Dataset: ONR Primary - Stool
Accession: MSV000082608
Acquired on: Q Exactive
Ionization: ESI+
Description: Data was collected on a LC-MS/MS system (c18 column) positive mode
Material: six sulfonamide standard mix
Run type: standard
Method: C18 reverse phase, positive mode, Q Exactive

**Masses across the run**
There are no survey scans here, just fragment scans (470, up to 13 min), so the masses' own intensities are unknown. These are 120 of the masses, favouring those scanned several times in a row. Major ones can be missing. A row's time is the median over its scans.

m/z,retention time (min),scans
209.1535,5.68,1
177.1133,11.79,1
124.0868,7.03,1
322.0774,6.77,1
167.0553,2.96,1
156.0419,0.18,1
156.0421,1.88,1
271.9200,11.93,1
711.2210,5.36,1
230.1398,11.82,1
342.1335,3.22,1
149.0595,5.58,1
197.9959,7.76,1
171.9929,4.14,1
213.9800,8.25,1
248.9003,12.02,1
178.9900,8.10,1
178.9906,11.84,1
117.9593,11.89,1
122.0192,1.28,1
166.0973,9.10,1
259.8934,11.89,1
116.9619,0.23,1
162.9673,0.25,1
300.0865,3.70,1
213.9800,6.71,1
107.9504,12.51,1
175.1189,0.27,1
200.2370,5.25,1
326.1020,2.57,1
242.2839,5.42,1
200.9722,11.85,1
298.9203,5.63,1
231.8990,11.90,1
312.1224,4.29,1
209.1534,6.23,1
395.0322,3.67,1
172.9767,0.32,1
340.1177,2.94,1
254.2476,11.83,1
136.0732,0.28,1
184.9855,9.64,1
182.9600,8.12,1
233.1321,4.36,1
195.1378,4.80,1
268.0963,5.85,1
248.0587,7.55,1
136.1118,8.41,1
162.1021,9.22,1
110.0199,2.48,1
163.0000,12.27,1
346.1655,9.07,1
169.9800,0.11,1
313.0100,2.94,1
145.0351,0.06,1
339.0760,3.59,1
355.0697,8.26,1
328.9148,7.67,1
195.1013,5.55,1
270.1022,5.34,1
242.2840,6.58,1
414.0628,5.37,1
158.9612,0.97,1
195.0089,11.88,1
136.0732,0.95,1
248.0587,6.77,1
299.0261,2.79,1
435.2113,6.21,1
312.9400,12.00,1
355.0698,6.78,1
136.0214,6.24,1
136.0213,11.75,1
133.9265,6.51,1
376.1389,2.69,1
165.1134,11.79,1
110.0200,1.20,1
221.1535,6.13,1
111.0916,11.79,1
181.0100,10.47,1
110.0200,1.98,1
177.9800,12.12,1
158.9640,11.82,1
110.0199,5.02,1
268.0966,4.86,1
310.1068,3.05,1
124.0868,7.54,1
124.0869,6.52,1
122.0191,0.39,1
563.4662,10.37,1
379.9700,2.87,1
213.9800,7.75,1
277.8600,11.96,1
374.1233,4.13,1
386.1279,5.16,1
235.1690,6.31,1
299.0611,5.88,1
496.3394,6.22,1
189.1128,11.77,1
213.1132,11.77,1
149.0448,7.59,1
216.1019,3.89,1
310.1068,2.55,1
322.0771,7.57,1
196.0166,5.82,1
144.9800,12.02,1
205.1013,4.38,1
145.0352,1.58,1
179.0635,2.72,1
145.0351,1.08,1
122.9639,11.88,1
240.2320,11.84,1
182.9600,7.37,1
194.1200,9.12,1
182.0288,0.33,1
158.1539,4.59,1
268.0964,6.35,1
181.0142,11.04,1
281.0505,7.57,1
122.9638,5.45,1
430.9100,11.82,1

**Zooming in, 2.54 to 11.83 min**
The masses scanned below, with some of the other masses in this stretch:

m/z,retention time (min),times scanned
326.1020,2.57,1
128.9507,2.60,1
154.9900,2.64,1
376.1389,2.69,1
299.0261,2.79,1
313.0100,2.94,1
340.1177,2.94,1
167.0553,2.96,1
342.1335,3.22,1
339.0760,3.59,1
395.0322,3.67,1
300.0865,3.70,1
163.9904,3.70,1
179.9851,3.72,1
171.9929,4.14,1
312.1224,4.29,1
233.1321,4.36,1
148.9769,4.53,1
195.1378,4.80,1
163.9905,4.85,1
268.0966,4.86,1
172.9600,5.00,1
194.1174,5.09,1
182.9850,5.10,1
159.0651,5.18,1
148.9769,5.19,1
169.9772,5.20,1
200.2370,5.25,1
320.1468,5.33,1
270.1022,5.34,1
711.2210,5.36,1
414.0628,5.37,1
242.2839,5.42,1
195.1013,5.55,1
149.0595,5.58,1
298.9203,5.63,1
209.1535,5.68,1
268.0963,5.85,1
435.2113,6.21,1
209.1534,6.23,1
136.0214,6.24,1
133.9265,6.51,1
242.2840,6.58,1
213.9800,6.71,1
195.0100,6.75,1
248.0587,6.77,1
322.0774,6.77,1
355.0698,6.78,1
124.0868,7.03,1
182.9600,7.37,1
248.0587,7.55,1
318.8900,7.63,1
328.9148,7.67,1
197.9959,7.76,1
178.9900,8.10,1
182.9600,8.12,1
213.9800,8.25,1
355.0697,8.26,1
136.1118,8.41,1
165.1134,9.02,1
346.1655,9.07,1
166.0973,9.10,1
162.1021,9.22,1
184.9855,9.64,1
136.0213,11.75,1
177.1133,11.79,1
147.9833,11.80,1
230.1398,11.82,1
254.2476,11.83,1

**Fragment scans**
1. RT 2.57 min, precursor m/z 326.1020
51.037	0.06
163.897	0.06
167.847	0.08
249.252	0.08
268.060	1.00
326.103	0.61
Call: Ion formula probably C18H16NO5+. Confidence 0.63.
Annotated peaks:
- 268.060: C15H10NO4+ (loss of C3H6O)
- 326.103: C18H16NO5+ (precursor)

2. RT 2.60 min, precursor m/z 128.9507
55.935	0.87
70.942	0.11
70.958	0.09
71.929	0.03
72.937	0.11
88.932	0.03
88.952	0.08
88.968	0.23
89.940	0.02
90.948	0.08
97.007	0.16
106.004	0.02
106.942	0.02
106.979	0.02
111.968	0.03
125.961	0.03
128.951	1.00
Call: Reads as inorganic or metal-containing ion. Confidence 0.80.

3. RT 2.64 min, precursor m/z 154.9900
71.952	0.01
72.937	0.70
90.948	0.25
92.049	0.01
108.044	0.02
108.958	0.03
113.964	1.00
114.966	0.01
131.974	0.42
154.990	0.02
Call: Reads as inorganic or metal-containing ion. Confidence 0.80.

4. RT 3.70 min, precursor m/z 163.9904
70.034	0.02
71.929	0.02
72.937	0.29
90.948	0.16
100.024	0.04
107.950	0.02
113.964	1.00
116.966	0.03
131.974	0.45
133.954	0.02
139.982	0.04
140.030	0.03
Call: Reads as inorganic or metal-containing ion. Confidence 0.80.

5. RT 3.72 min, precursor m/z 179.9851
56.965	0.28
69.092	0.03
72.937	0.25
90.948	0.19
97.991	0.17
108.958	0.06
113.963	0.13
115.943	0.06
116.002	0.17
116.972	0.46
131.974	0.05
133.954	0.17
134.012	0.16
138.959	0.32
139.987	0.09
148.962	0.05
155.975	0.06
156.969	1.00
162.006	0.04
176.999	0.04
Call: Probably not a sample metabolite as such: iron adduct ion, FeC5H6N3O+. Confidence 0.94.

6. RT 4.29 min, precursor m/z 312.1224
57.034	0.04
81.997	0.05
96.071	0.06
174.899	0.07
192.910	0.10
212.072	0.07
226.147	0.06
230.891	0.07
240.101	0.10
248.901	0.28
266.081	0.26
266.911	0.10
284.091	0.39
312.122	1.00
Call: Composition C18H18NO4+; not identified further.

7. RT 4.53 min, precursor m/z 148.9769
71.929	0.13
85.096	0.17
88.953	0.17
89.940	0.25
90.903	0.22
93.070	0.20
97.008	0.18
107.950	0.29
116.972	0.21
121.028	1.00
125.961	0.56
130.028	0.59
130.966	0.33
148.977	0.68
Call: Reads as inorganic or metal-containing ion. Confidence 0.80.

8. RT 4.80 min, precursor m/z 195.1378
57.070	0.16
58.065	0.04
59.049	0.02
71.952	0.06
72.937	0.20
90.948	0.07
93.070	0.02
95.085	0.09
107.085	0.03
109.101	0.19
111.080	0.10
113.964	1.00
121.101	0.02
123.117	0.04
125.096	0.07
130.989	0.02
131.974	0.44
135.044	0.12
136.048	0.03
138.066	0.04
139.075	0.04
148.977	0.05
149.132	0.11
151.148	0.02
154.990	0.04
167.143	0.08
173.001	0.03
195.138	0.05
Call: Likely formula C12H18O2 ([M+H]+, ion C12H19O2+). Much of the strong signal is not assigned to this ion.

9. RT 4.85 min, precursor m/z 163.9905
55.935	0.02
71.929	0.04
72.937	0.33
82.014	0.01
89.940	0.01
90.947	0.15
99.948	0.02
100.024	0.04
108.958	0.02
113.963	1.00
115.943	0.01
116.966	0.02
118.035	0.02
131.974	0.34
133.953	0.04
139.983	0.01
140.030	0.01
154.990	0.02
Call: Reads as inorganic or metal-containing ion. Confidence 0.80.

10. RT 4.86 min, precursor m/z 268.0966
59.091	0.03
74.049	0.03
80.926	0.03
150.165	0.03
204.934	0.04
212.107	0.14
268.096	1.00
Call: Composition C16H14NO3+; not identified further.

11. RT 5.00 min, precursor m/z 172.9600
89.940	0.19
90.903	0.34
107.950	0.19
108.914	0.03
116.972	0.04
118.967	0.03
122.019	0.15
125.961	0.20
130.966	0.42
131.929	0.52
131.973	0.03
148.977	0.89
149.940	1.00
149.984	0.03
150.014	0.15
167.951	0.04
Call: Reads as inorganic or metal-containing ion. Confidence 0.80.

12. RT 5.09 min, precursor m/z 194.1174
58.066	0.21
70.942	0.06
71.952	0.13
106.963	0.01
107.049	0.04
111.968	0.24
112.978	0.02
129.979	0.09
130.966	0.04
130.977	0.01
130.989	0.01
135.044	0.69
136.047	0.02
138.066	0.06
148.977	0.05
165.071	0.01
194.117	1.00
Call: Tentatively (4-carboxyphenyl)methyl-trimethylazanium, C[N+](C)(C)Cc1ccc(C(=O)O)cc1 (C11H16NO2, [M]+). Confidence 0.52.
Possible structures for C11H16NO2 [M]+ (probability):
- 52% (4-carboxyphenyl)methyl-trimethylazanium, C[N+](C)(C)Cc1ccc(C(=O)O)cc1
- 48% none of these
Annotated peaks:
- 58.066: C3H8N+ (loss of C8H8O2)
- 107.049: C7H7O+ (loss of C4H9NO)
- 135.044: C8H7O2+ (loss of C3H9N)
- 194.117: C11H16NO2+ (precursor)

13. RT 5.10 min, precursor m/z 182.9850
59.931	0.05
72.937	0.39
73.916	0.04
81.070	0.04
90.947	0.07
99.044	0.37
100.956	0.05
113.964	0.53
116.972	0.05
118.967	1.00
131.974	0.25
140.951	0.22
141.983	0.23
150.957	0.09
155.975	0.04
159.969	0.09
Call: Reads as inorganic or metal-containing ion. Confidence 0.80.

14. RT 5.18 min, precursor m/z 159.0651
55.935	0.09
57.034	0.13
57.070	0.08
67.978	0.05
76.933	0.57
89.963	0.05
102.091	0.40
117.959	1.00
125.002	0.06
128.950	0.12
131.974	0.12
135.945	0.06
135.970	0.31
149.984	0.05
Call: Reads as inorganic or metal-containing ion. A better scan would help confirm this. Confidence 0.78.

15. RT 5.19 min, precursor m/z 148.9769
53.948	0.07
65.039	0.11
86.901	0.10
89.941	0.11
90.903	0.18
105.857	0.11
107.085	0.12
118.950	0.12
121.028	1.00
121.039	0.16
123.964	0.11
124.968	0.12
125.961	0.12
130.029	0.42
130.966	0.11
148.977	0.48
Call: Reads as inorganic or metal-containing ion. A better scan would help confirm this. Confidence 0.78.

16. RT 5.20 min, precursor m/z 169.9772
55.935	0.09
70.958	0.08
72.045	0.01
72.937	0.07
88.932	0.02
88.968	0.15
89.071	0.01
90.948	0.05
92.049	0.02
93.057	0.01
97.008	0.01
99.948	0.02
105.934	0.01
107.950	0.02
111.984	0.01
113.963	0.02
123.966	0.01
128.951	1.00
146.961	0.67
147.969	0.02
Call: Reads as inorganic or metal-containing ion. Confidence 0.80.

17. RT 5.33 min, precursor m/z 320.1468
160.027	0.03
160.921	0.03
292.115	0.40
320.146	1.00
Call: Ion formula probably C15H23NNaO5+. Confidence 0.78.
Annotated peaks:
- 292.115: C13H19NNaO5+ (loss of C2H4)
- 320.146: C15H23NNaO5+ (precursor)

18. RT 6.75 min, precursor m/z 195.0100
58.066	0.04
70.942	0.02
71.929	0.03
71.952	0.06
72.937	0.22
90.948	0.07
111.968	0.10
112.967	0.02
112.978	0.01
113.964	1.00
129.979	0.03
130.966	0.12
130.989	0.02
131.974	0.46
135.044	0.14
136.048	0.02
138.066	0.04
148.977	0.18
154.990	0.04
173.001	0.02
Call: Reads as inorganic or metal-containing ion. Confidence 0.80.

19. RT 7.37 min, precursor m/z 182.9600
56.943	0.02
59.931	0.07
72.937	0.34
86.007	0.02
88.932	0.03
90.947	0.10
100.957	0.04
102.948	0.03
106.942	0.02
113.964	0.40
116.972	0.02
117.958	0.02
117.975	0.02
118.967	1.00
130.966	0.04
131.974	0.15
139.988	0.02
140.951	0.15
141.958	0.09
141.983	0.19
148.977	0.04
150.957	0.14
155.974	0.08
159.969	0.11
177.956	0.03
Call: Reads as inorganic or metal-containing ion. Confidence 0.80.

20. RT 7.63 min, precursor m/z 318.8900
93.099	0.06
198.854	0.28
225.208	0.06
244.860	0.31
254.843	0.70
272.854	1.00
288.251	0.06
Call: Reads as inorganic or metal-containing ion. Confidence 0.80.

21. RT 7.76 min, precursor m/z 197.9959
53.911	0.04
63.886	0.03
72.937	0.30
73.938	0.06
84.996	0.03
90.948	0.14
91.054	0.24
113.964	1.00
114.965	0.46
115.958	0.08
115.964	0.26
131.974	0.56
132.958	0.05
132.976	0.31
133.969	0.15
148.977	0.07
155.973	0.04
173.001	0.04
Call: Reads as inorganic or metal-containing ion. Confidence 0.80.

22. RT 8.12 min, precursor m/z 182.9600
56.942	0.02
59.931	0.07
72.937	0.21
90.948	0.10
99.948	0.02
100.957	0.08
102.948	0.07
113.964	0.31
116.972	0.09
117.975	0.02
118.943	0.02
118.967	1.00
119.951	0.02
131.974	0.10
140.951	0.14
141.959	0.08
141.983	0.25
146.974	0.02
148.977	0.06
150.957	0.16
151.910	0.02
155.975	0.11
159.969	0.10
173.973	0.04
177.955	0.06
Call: Reads as inorganic or metal-containing ion. Confidence 0.80.

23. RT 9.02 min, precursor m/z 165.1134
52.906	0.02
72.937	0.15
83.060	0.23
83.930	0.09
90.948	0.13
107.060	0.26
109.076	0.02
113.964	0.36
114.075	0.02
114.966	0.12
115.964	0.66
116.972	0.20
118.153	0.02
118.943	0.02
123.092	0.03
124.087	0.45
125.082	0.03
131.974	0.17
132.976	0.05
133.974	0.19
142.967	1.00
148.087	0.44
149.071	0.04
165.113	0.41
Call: Ion formula probably C8H13N4+. Much of the strong signal is not assigned to this ion.

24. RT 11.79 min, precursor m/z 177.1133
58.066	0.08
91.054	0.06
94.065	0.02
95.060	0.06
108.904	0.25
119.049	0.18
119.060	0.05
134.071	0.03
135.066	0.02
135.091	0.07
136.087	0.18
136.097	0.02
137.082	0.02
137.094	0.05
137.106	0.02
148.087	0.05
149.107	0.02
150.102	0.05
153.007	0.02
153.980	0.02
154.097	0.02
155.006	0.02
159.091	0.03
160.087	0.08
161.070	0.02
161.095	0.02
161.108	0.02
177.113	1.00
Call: Composition C9H13N4+; not identified further. Confidence 0.93.
Annotated peaks:
- 58.066: C3H8N+ (loss of C6H5N3)
- 91.054: C7H7+ (loss of C2H6N4)
- 94.065: C6H8N+ (loss of C3H5N3)
- 95.060: C5H7N2+ (loss of C4H6N2)
- 119.060: C7H7N2+ (loss of C2H6N2)
- 134.071: C7H8N3+ (loss of C2H5N)
- 135.066: C6H7N4+ (loss of C3H6)
- 135.091: C8H11N2+ (loss of CH2N2)
- 136.087: C7H10N3+ (loss of C2H3N)
- 137.082: C6H9N4+ (loss of C3H4)
- 137.094: C7H11N3+•
- 148.087: C8H10N3+ (loss of CH3N)
- 150.102: C8H12N3+ (loss of HCN)
- 160.087: C9H10N3+ (loss of NH3)
- 177.113: C9H13N4+ (precursor)

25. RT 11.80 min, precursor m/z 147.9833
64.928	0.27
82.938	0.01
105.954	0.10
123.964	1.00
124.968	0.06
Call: Reads as inorganic or metal-containing ion. Confidence 0.80.

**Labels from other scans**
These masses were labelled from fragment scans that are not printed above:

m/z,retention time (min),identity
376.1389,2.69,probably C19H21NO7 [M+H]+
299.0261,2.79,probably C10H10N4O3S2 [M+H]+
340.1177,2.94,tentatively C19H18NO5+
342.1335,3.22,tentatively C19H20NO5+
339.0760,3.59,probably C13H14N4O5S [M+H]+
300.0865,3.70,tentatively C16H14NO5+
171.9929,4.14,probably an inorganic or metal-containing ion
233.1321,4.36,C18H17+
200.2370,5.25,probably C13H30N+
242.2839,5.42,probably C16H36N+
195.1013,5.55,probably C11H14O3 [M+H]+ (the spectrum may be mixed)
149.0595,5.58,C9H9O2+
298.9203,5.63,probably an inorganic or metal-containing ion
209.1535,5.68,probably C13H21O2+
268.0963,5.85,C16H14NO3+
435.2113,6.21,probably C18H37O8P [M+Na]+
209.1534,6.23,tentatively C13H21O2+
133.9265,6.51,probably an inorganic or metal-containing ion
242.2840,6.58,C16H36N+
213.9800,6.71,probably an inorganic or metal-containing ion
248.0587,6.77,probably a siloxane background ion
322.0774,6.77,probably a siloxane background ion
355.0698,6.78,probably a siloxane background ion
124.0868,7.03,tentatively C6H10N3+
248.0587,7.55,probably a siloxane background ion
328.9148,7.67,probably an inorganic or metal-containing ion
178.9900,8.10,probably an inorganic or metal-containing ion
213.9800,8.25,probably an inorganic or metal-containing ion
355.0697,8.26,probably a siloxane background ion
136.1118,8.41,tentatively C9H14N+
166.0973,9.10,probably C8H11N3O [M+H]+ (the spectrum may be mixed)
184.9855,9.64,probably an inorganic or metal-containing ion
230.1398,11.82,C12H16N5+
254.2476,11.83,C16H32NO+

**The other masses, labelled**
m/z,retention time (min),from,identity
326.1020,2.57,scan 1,tentatively C18H16NO5+
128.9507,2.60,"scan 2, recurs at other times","probably an inorganic or metal-containing ion (perhaps background, or a peak's tail)"
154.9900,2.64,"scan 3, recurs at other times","probably an inorganic or metal-containing ion (perhaps background, or a peak's tail)"
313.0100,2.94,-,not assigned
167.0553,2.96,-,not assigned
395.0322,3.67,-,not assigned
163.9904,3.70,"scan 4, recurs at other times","probably an inorganic or metal-containing ion (perhaps background, or a peak's tail)"
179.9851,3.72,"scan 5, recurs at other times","probably an iron adduct ion (perhaps background, or a peak's tail)"
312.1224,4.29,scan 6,probably C18H18NO4+
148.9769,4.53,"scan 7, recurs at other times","probably an inorganic or metal-containing ion (perhaps background, or a peak's tail)"
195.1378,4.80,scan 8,probably C12H18O2 [M+H]+ (the spectrum may be mixed)
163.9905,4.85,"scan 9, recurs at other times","probably an inorganic or metal-containing ion (perhaps background, or a peak's tail)"
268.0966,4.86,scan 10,probably C16H14NO3+
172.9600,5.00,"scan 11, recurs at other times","probably an inorganic or metal-containing ion (perhaps background, or a peak's tail)"
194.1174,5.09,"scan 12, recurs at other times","tentatively (4-carboxyphenyl)methyl-trimethylazanium, C11H16NO2 [M]+, usually a lab contaminant (perhaps background, or a peak's tail)"
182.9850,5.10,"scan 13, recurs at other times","probably an inorganic or metal-containing ion (perhaps background, or a peak's tail)"
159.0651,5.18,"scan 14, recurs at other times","probably an inorganic or metal-containing ion (perhaps background, or a peak's tail)"
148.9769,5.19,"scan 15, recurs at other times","probably an inorganic or metal-containing ion (perhaps background, or a peak's tail)"
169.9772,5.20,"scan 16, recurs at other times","probably an inorganic or metal-containing ion (perhaps background, or a peak's tail)"
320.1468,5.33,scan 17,tentatively C15H23NNaO5+
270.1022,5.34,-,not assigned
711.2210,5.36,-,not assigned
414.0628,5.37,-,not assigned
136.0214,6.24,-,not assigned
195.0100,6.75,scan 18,probably an inorganic or metal-containing ion
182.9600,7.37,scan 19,probably an inorganic or metal-containing ion
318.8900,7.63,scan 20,probably an inorganic or metal-containing ion
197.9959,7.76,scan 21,probably an inorganic or metal-containing ion
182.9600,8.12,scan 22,probably an inorganic or metal-containing ion
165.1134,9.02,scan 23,tentatively C8H13N4+ (the spectrum may be mixed)
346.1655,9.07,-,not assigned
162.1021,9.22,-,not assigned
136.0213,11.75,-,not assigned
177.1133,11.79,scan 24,C9H13N4+
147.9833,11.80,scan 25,probably an inorganic or metal-containing ion